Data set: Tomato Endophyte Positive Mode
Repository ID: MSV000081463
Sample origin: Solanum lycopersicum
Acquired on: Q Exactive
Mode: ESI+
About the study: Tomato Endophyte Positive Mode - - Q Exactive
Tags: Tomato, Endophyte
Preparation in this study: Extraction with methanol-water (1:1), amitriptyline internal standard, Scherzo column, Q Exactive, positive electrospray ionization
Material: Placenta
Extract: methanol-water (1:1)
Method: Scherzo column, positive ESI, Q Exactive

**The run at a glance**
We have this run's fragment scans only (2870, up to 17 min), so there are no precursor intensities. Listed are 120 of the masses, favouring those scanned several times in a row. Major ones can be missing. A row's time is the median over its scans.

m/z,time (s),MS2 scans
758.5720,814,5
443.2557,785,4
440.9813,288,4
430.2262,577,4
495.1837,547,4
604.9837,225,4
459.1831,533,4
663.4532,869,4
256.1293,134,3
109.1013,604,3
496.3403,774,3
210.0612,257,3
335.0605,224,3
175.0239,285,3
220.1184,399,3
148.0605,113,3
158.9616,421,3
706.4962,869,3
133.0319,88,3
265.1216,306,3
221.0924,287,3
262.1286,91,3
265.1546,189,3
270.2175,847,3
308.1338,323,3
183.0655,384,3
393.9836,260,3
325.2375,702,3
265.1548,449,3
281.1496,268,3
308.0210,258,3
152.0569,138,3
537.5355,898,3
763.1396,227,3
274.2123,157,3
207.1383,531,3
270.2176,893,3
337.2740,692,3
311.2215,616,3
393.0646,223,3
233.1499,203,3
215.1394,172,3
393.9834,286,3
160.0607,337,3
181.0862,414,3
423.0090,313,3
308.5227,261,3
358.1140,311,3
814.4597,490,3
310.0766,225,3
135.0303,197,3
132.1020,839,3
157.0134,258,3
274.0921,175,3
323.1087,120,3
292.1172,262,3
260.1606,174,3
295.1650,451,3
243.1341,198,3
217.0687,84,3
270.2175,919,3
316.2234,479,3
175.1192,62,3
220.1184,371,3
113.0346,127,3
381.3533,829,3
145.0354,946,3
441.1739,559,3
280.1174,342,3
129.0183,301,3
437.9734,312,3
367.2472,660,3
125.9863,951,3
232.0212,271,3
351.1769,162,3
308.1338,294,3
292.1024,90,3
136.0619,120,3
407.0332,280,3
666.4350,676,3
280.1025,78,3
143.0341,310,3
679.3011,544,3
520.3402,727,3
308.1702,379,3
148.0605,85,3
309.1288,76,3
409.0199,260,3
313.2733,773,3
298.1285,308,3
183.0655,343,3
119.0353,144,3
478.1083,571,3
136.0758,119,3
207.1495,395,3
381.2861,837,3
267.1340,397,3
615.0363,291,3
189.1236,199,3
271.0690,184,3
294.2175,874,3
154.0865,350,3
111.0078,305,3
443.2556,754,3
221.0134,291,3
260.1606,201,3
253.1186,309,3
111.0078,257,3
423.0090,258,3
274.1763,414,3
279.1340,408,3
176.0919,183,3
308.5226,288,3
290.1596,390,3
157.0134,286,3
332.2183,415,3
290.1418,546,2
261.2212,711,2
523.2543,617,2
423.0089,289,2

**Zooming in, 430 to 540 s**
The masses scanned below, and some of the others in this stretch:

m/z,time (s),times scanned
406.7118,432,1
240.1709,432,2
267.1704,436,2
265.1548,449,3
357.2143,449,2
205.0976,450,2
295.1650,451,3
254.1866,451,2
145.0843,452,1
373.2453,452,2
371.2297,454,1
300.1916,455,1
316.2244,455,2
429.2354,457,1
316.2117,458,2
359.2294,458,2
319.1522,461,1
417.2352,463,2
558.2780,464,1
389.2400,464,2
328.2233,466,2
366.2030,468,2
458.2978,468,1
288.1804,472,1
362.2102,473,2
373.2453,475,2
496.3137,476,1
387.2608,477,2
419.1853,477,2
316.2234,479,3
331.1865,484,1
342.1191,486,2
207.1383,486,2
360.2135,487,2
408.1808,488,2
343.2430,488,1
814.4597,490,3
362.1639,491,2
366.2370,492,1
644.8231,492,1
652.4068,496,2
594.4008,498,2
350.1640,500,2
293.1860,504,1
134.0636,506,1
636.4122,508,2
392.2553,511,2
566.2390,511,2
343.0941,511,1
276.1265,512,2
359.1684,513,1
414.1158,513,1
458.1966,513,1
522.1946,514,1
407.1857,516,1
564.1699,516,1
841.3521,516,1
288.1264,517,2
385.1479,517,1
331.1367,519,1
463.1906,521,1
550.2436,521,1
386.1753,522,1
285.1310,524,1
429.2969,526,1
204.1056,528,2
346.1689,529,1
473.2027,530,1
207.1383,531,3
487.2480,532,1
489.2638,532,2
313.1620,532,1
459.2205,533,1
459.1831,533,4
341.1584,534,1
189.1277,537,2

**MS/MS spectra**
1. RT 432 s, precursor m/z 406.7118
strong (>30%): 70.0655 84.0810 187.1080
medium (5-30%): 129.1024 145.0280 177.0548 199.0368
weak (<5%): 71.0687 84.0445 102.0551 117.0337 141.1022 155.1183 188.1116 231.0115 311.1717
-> Small ions: 129.1024 C6H13N2O+, 84.0810 C5H10N+, 70.0655 C4H8N+. Commonly read as 84.0810 (lysine or pipecolate immonium), 70.0655 (proline immonium), though other structures fit.

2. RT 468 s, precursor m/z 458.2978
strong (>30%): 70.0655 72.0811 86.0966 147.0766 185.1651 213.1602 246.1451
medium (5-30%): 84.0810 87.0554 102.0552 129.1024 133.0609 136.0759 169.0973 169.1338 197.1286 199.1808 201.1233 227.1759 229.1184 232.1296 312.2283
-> Ion C21H40N5O6+, likely [M+H]+ of C21H39N5O6; structure open. This scan alone may not settle the call.
Peak formulas, by exact mass:
70.0655 = C4H8N+
72.0811 = C4H10N+
84.0810 = C5H10N+
86.0966 = C5H12N+
87.0554 = C3H7N2O+
102.0552 = C4H8NO2+
129.1024 = C6H13N2O+
133.0609 = C4H9N2O3+
136.0759 = C8H10NO+
147.0766 = C5H11N2O3+
169.0973 = C8H13N2O2+
169.1338 = C9H17N2O+
185.1651 = C10H21N2O+
197.1286 = C10H17N2O2+
199.1808 = C11H23N2O+
201.1233 = C9H17N2O3+
213.1602 = C11H21N2O2+
227.1759 = C12H23N2O2+
229.1184 = C10H17N2O4+
232.1296 = C9H18N3O4+
246.1451 = C10H20N3O4+
312.2283 = C16H30N3O3+

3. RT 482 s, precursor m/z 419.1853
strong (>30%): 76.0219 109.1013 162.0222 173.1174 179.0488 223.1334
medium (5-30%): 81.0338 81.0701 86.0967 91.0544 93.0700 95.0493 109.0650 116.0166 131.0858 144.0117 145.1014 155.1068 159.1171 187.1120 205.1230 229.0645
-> Formula candidates: C18H31N2O7S+ 0.59. Top candidate: [M+H]+ of C18H30N2O7S. If C18H31N2O7S+: assigned product ions: 223.1334 C13H19O3+, 205.1230 C13H17O2+, 187.1120 C13H15O+, 173.1174 C9H17O3+, 162.0222 C5H8NO3S+, 159.1171 C12H15+, 155.1068 C9H15O2+, 145.1014 C11H13+, 144.0117 C5H6NO2S+, 131.0858 C10H11+, 116.0166 C4H6NOS+, 109.1013 C8H13+, 109.0650 C7H9O+, 95.0493 C6H7O+, 93.0700 C7H9+, 91.0544 C7H7+, 86.0967 C5H12N+, 81.0701 C6H9+, 81.0338 C5H5O+, 76.0219 C2H6NS+.

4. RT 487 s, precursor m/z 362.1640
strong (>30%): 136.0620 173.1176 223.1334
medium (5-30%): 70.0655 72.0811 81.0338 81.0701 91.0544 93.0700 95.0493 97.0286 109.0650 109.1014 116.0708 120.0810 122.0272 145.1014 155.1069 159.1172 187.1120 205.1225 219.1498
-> Tentative composition C16H28NO6S+.
Peak formulas, by exact mass:
70.0655 = C4H8N+
72.0811 = C4H10N+
81.0338 = C5H5O+
81.0701 = C6H9+
91.0544 = C7H7+
93.0700 = C7H9+
95.0493 = C6H7O+
97.0286 = C5H5O2+
109.0650 = C7H9O+
109.1014 = C8H13+
116.0708 = C5H10NO2+
120.0810 = C8H10N+
122.0272 = C3H8NO2S+
145.1014 = C11H13+
155.1069 = C9H15O2+
159.1172 = C12H15+
173.1176 = C9H17O3+
187.1120 = C13H15O+
205.1225 = C13H17O2+
223.1334 = C13H19O3+

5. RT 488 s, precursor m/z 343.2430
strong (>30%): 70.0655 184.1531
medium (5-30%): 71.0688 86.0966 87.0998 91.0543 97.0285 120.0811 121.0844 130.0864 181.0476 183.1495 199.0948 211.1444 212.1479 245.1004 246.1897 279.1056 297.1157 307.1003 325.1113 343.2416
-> Small ions: 130.0864 C6H12NO2+, 120.0811 C8H10N+, 97.0285 C5H5O2+, 91.0543 C7H7+, 86.0966 C5H12N+, 70.0655 C4H8N+. Commonly read as 86.0966 (leucine or isoleucine immonium), 70.0655 (proline immonium), though other structures fit.

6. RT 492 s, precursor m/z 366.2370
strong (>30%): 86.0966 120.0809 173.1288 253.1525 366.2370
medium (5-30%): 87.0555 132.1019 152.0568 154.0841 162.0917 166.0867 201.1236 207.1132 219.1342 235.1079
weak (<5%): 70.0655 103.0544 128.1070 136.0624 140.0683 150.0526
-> Ion C17H33N3NaO4+, likely [M+Na]+ of C17H33N3O4; structure open.
Peak formulas, by exact mass:
86.0966 = C5H12N+
87.0555 = C3H7N2O+
120.0809 = C8H10N+
128.1070 = C7H14NO+
132.1019 = C6H14NO2+
150.0526 = C6H9NNaO2+
154.0841 = C6H13NNaO2+
162.0917 = C10H12NO+
166.0867 = C9H12NO2+
173.1288 = C8H17N2O2+
201.1236 = C9H17N2O3+
219.1342 = C9H19N2O4+
253.1525 = C11H22N2NaO3+
366.2370 = precursor

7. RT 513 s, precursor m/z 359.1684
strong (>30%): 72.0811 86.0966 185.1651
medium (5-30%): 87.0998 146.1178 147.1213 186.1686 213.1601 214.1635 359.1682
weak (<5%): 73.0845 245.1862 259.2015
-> Small ions: 146.1178 C7H16NO2+, 86.0966 C5H12N+, 72.0811 C4H10N+. Commonly read as 86.0966 (leucine or isoleucine immonium), though other structures fit.

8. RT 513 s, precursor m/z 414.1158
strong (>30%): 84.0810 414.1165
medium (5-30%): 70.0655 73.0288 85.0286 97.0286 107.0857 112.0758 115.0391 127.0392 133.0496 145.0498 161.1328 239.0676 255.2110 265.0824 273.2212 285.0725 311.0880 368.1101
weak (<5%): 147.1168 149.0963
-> Neutral losses: CH2O2 to 368.1101, C5H7NO3 to 285.0725. Formula candidates: C17H24N3O5S2+ 0.65; C16H20N3O10+ 0.21. Top candidate: [M+H]+ of C17H23N3O5S2. If C17H24N3O5S2+: peaks explained: 368.1101 C16H22N3O3S2+, 311.0880 C14H19N2O2S2+, 285.0725 C12H17N2O2S2+, 161.1328 C12H17+, 149.0963 C10H13O+, 147.1168 C11H15+, 145.0498 C6H9O4+, 133.0496 C5H9O4+, 127.0392 C6H7O3+, 115.0391 C5H7O3+, 112.0758 C6H10NO+, 107.0857 C8H11+, 97.0286 C5H5O2+, 85.0286 C4H5O2+, 84.0810 C5H10N+, 73.0288 C3H5O2+, 70.0655 C4H8N+.

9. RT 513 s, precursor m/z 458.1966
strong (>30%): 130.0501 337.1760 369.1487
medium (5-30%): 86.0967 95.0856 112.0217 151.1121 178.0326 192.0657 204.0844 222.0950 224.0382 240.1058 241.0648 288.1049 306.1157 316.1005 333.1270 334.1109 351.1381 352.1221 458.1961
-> Tentative composition C28H28NO5+. Another ion of the same compound would help confirm this.
Peak formulas, by exact mass:
86.0967 = C5H12N+
95.0856 = C7H11+
130.0501 = C5H8NO3+
151.1121 = C10H15O+
192.0657 = C10H10NO3+
333.1270 = C25H17O+
351.1381 = C25H19O2+
369.1487 = C25H21O3+
458.1961 = precursor

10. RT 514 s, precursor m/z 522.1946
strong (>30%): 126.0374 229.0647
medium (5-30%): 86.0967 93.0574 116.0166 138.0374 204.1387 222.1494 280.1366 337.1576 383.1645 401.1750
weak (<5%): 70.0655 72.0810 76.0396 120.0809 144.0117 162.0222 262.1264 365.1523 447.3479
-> Small ions: 86.0967 C5H12N+. Formula candidates: C29H32NO6S+ 0.30.

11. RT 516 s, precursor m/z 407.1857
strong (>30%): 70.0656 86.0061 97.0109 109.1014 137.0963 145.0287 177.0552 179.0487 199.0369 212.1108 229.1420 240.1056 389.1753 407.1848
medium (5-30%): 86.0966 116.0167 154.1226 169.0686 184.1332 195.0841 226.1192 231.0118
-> Neutral losses: H2O to 389.1753. Small ions: 154.1226 C9H16NO+, 137.0963 C9H13O+, 109.1014 C8H13+, 86.0966 C5H12N+, 70.0656 C4H8N+. Commonly read as 86.0966 (leucine or isoleucine immonium), 70.0656 (proline immonium), though other structures fit.

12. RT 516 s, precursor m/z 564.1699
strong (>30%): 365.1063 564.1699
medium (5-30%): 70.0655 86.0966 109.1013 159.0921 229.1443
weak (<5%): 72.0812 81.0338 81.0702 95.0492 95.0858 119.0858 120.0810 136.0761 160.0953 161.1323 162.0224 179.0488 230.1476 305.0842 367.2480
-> Small ions: 161.1323 C12H17+, 159.0921 C10H11N2+, 136.0761 C8H10NO+, 120.0810 C8H10N+, 119.0858 C9H11+, 109.1013 C8H13+, 95.0858 C7H11+, 95.0492 C6H7O+, 86.0966 C5H12N+, 81.0702 C6H9+, 81.0338 C5H5O+, 72.0812 C4H10N+, 70.0655 C4H8N+. Commonly read as 159.0921 (tryptophan immonium), 70.0655 (proline immonium), though other structures fit. Formula candidates: C20H31N5O12P+ 0.11.

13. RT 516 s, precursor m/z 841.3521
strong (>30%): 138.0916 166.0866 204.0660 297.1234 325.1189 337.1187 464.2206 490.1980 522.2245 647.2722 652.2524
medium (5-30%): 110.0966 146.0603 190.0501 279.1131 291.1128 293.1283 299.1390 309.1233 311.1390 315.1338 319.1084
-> Tentatively COC(=O)C1C(=O)c2c([nH]c(Cc3[nH]c(C=O)c(C)c3CCOC3OC(CO)C(O)C(O)C3O)c2C)C1c1[nH]c(CC2NC(=O)C(C(O)CO)=C2C)c(C)c1CCC(=O)O or a related isomer (C41H52N4O15, [M+H]+). Likely class: Tetrapyrroles and derivatives.
Peak formulas, by exact mass:
110.0966 = C7H12N+
138.0916 = C8H12NO+
146.0603 = C9H8NO+
166.0866 = C9H12NO2+
190.0501 = C10H8NO3+
204.0660 = C11H10NO3+
279.1131 = C17H15N2O2+
291.1128 = C18H15N2O2+
293.1283 = C18H17N2O2+
297.1234 = C17H17N2O3+
299.1390 = C17H19N2O3+
309.1233 = C18H17N2O3+
311.1390 = C18H19N2O3+
315.1338 = C17H19N2O4+
319.1084 = C19H15N2O3+
325.1189 = C18H17N2O4+
337.1187 = C19H17N2O4+
490.1980 = C27H28N3O6+
522.2245 = C28H32N3O7+

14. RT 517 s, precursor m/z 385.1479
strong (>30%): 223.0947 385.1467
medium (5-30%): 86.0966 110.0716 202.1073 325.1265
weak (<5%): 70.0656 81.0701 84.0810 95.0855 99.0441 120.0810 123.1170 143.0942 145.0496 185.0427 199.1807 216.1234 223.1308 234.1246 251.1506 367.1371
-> Neutral losses: C6H10O5 to 223.0947. Small ions: 123.1170 C9H15+, 110.0716 C5H8N3+, 86.0966 C5H12N+, 81.0701 C6H9+. Commonly read as 86.0966 (leucine or isoleucine immonium), though other structures fit. Formula candidates: C14H21N6O7+ 0.11.

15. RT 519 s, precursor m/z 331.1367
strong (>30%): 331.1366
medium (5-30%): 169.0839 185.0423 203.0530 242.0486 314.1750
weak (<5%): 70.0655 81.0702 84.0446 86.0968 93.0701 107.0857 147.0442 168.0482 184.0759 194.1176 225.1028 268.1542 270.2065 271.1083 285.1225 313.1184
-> Neutral losses: C6H10O5 to 169.0839. Small ions: 107.0857 C8H11+, 93.0701 C7H9+, 86.0968 C5H12N+, 84.0446 C4H6NO+, 81.0702 C6H9+, 70.0655 C4H8N+.

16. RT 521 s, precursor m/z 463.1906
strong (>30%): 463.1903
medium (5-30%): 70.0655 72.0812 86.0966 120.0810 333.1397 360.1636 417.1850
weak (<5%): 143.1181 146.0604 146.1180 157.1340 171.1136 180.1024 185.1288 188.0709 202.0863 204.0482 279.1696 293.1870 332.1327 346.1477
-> Ion C23H31N2O6S+, likely [M+H]+ of C23H30N2O6S; structure open.
Chance of each structure for C23H30N2O6S [M+H]+:
COc1ccc(S(=O)(=O)N(CC(=O)NC2CCCCC2O)c2ccc(C)cc2)cc1OC 0.22
none of these 0.78
Peak formulas, by exact mass:
70.0655 = C4H8N+
72.0812 = C4H10N+
86.0966 = C5H12N+
120.0810 = C8H10N+
143.1181 = C7H15N2O+
146.0604 = C9H8NO+
146.1180 = C7H16NO2+
157.1340 = C8H17N2O+
171.1136 = C8H15N2O2+
180.1024 = C10H14NO2+
185.1288 = C9H17N2O2+
188.0709 = C11H10NO2+
202.0863 = C12H12NO2+
204.0482 = C11H10NOS+
279.1696 = C15H23N2O3+
293.1870 = C16H25N2O3+
332.1327 = C18H22NO3S+
333.1397 = C18H23NO3S+•
346.1477 = C19H24NO3S+
360.1636 = C20H26NO3S+
417.1850 = C22H29N2O4S+
463.1903 = precursor

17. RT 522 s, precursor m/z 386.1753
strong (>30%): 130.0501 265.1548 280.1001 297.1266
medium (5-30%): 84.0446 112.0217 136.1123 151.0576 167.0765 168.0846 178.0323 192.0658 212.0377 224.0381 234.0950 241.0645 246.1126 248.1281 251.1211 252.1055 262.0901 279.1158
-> Small ions: 136.1123 C9H14N+, 130.0501 C5H8NO3+, 84.0446 C4H6NO+. Formula candidates: C17H28N3O5S+ 0.34.

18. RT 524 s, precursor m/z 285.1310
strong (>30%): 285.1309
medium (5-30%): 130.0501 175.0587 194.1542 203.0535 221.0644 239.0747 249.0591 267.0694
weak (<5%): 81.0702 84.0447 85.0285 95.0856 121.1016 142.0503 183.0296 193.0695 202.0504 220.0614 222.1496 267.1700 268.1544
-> Tentative composition C12H22NaO6+. This scan alone may not settle the call.

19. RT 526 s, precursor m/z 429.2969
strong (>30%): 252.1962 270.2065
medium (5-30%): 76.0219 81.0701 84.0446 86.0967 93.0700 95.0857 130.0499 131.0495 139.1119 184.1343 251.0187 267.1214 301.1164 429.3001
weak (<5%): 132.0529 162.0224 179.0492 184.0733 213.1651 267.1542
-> Formula candidates: C22H41N2O6+ 0.86. Top candidate: [M+H]+ of C22H40N2O6. If C22H41N2O6+: fragments: 270.2065 C15H28NO3+, 252.1962 C15H26NO2+, 184.1343 C10H18NO2+, 179.0492 C13H7O+, 139.1119 C9H15O+, 131.0495 C9H7O+, 130.0499 C5H8NO3+, 95.0857 C7H11+, 93.0700 C7H9+, 86.0967 C5H12N+, 84.0446 C4H6NO+, 81.0701 C6H9+.

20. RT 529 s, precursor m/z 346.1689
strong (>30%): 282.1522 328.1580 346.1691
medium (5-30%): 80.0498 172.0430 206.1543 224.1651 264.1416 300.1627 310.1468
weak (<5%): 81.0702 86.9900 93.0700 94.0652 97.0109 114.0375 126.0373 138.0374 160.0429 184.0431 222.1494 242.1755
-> Ion C16H28NO5S+, likely [M+H]+ of C16H27NO5S; structure open.
Peak formulas, by exact mass:
80.0498 = C5H6N+
81.0702 = C6H9+
86.9900 = C3H3OS+
93.0700 = C7H9+
94.0652 = C6H8N+
97.0109 = C5H5S+
114.0375 = C5H8NS+
126.0373 = C6H8NS+
138.0374 = C7H8NS+
160.0429 = C6H10NO2S+
172.0430 = C7H10NO2S+
184.0431 = C8H10NO2S+
206.1543 = C13H20NO+
222.1494 = C13H20NO2+
224.1651 = C13H22NO2+
242.1755 = C13H24NO3+
264.1416 = C15H22NOS+
282.1522 = C15H24NO2S+
300.1627 = C15H26NO3S+
310.1468 = C16H24NO3S+
328.1580 = C16H26NO4S+
346.1691 = precursor

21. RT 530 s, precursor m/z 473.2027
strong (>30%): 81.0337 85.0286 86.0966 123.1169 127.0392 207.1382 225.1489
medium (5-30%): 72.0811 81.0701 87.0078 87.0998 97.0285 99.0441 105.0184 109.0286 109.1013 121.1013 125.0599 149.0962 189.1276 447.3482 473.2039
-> Neutral losses: C12H20O10 to 149.0962. Small ions: 149.0962 C10H13O+, 127.0392 C6H7O3+, 125.0599 C7H9O2+, 123.1169 C9H15+, 121.1013 C9H13+, 109.1013 C8H13+, 109.0286 C6H5O2+, 105.0184 C3H5O4+, 99.0441 C5H7O2+, 97.0285 C5H5O2+, 87.0078 C3H3O3+, 86.0966 C5H12N+, 85.0286 C4H5O2+, 81.0701 C6H9+, 81.0337 C5H5O+, 72.0811 C4H10N+. Commonly read as 86.0966 (leucine or isoleucine immonium), though other structures fit.

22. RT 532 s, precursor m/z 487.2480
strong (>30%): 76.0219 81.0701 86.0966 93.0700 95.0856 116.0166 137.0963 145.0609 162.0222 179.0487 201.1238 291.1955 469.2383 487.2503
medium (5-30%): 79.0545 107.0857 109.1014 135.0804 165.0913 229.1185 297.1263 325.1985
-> Neutral losses: H2O to 469.2383. Formula candidates: C23H39N2O7S+ 0.81. If C23H39N2O7S+: assigned ions: 469.2383 C23H37N2O6S+, 297.1263 C14H21N2O3S+, 291.1955 C18H27O3+, 229.1185 C10H17N2O4+, 201.1238 C9H17N2O3+, 165.0913 C10H13O2+, 162.0222 C5H8NO3S+, 145.0609 C5H9N2O3+, 137.0963 C9H13O+, 135.0804 C9H11O+, 116.0166 C4H6NOS+, 109.1014 C8H13+, 107.0857 C8H11+, 95.0856 C7H11+, 93.0700 C7H9+, 86.0966 C5H12N+, 81.0701 C6H9+, 79.0545 C6H7+, 76.0219 C2H6NS+.

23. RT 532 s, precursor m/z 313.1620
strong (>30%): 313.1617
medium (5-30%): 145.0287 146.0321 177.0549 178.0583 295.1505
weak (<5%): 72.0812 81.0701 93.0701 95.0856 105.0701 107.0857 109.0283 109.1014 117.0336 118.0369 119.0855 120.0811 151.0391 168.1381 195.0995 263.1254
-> Tentative composition C14H26NaO6+. The call may need more than this one scan.

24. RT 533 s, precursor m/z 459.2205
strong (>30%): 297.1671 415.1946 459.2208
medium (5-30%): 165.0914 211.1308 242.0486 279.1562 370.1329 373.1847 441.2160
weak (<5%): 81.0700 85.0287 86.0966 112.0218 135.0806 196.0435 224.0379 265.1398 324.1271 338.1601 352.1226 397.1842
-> Neutral losses: C6H10O5 to 297.1671, C6H12O6 to 279.1562. Small ions: 135.0806 C9H11O+, 86.0966 C5H12N+, 85.0287 C4H5O2+, 81.0700 C6H9+.

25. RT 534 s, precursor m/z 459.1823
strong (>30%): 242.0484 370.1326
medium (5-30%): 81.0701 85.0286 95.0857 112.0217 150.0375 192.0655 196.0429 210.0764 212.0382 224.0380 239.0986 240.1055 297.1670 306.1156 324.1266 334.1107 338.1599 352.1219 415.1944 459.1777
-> Tentative composition C19H32NaO11+. This scan alone may not settle the call. Much of the strong signal is not assigned to this ion.

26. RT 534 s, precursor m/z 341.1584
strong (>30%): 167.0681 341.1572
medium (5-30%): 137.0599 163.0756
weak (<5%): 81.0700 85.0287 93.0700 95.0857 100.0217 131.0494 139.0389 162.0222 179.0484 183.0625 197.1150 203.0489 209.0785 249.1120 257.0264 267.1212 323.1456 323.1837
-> Tentative composition C15H26NaO7+. This scan alone may not settle the call.
Peak formulas, by exact mass:
81.0700 = C6H9+
85.0287 = C4H5O2+
93.0700 = C7H9+
95.0857 = C7H11+
131.0494 = C9H7O+
137.0599 = C8H9O2+
139.0389 = C7H7O3+
163.0756 = C10H11O2+
167.0681 = C7H12NaO3+
183.0625 = C7H12NaO4+
197.1150 = C9H18NaO3+
209.0785 = C9H14NaO4+
249.1120 = C14H17O4+
267.1212 = C12H20NaO5+
323.1456 = C15H24NaO6+
341.1572 = precursor

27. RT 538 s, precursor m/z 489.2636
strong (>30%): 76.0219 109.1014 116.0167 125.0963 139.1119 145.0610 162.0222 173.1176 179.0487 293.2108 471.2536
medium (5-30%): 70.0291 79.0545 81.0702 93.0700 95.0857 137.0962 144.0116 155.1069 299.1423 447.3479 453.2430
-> Neutral losses: H2O to 471.2536, 2 H2O to 453.2430. Formula candidates: C23H41N2O7S+ 0.87. Top candidate: [M+H]+ of C23H40N2O7S. If C23H41N2O7S+: assigned ions: 471.2536 C23H39N2O6S+, 453.2430 C23H37N2O5S+, 299.1423 C14H23N2O3S+, 293.2108 C18H29O3+, 173.1176 C9H17O3+, 162.0222 C5H8NO3S+, 155.1069 C9H15O2+, 145.0610 C5H9N2O3+, 144.0116 C5H6NO2S+, 139.1119 C9H15O+, 137.0962 C9H13O+, 125.0963 C8H13O+, 116.0167 C4H6NOS+, 109.1014 C8H13+, 95.0857 C7H11+, 93.0700 C7H9+, 81.0702 C6H9+, 79.0545 C6H7+, 76.0219 C2H6NS+, 70.0291 C3H4NO+.

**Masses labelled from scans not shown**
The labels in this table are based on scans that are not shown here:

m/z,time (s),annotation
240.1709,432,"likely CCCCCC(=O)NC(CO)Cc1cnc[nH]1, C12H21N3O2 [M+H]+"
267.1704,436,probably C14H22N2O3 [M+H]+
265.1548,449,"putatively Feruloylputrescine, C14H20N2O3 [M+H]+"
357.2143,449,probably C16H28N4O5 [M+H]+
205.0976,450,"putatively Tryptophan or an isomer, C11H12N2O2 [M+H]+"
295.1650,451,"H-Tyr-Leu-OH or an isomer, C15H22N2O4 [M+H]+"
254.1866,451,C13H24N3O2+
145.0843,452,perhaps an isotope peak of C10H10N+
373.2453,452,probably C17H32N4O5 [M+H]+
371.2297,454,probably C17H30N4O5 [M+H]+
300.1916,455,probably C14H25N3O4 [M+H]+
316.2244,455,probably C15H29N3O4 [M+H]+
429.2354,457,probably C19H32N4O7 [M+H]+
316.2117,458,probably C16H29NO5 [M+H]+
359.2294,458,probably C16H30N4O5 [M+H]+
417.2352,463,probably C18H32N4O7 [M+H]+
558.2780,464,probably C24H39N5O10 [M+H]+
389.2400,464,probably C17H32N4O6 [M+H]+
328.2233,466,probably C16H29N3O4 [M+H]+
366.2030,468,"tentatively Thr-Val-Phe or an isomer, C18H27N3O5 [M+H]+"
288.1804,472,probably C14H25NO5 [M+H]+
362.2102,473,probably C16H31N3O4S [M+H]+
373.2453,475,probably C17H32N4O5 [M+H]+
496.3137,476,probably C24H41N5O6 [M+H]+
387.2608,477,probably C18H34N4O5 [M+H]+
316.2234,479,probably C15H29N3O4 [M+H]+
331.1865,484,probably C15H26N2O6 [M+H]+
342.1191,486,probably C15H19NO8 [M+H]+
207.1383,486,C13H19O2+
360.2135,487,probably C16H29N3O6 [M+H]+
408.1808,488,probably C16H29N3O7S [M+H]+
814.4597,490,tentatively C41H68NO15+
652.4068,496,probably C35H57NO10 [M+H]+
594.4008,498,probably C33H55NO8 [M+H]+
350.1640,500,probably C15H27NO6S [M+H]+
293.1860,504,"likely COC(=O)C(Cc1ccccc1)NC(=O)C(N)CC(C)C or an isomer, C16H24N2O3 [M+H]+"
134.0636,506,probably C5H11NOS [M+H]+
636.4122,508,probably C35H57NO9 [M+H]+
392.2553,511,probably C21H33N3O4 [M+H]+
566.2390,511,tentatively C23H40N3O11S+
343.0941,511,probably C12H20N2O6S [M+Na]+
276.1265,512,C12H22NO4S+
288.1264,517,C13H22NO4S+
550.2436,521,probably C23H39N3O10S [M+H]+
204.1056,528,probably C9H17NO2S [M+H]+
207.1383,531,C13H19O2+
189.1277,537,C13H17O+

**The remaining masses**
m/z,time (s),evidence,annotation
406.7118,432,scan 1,no label
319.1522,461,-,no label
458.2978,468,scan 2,probably C21H39N5O6 [M+H]+
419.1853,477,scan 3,no label
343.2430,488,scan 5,no label
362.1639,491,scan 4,tentatively C16H28NO6S+
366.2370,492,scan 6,probably C17H33N3O4 [M+Na]+
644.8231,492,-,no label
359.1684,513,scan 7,no label
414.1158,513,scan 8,no label
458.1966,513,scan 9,tentatively C28H28NO5+
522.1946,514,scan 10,no label
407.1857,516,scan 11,no label
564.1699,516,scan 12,no label
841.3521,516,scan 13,"tentatively COC(=O)C1C(=O)c2c([nH]c(Cc3[nH]c(C=O)c(C)c3CCOC3OC(CO)C(O)C(O)C3O)c2C)C1c1[nH]c(CC2NC(=O)C(C(O)CO)=C2C)c(C)c1CCC(=O)O or an isomer, C41H52N4O15 [M+H]+"
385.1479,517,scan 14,no label
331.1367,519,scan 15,no label
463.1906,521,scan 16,probably C23H30N2O6S [M+H]+
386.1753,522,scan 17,no label
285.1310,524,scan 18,tentatively C12H22NaO6+
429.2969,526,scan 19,no label
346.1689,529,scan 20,probably C16H27NO5S [M+H]+
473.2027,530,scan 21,no label
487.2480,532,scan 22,no label
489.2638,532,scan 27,no label
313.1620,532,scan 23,tentatively C14H26NaO6+
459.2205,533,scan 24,no label
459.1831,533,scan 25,tentatively C19H32NaO11+ (the spectrum may be mixed)
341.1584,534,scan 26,tentatively C15H26NaO7+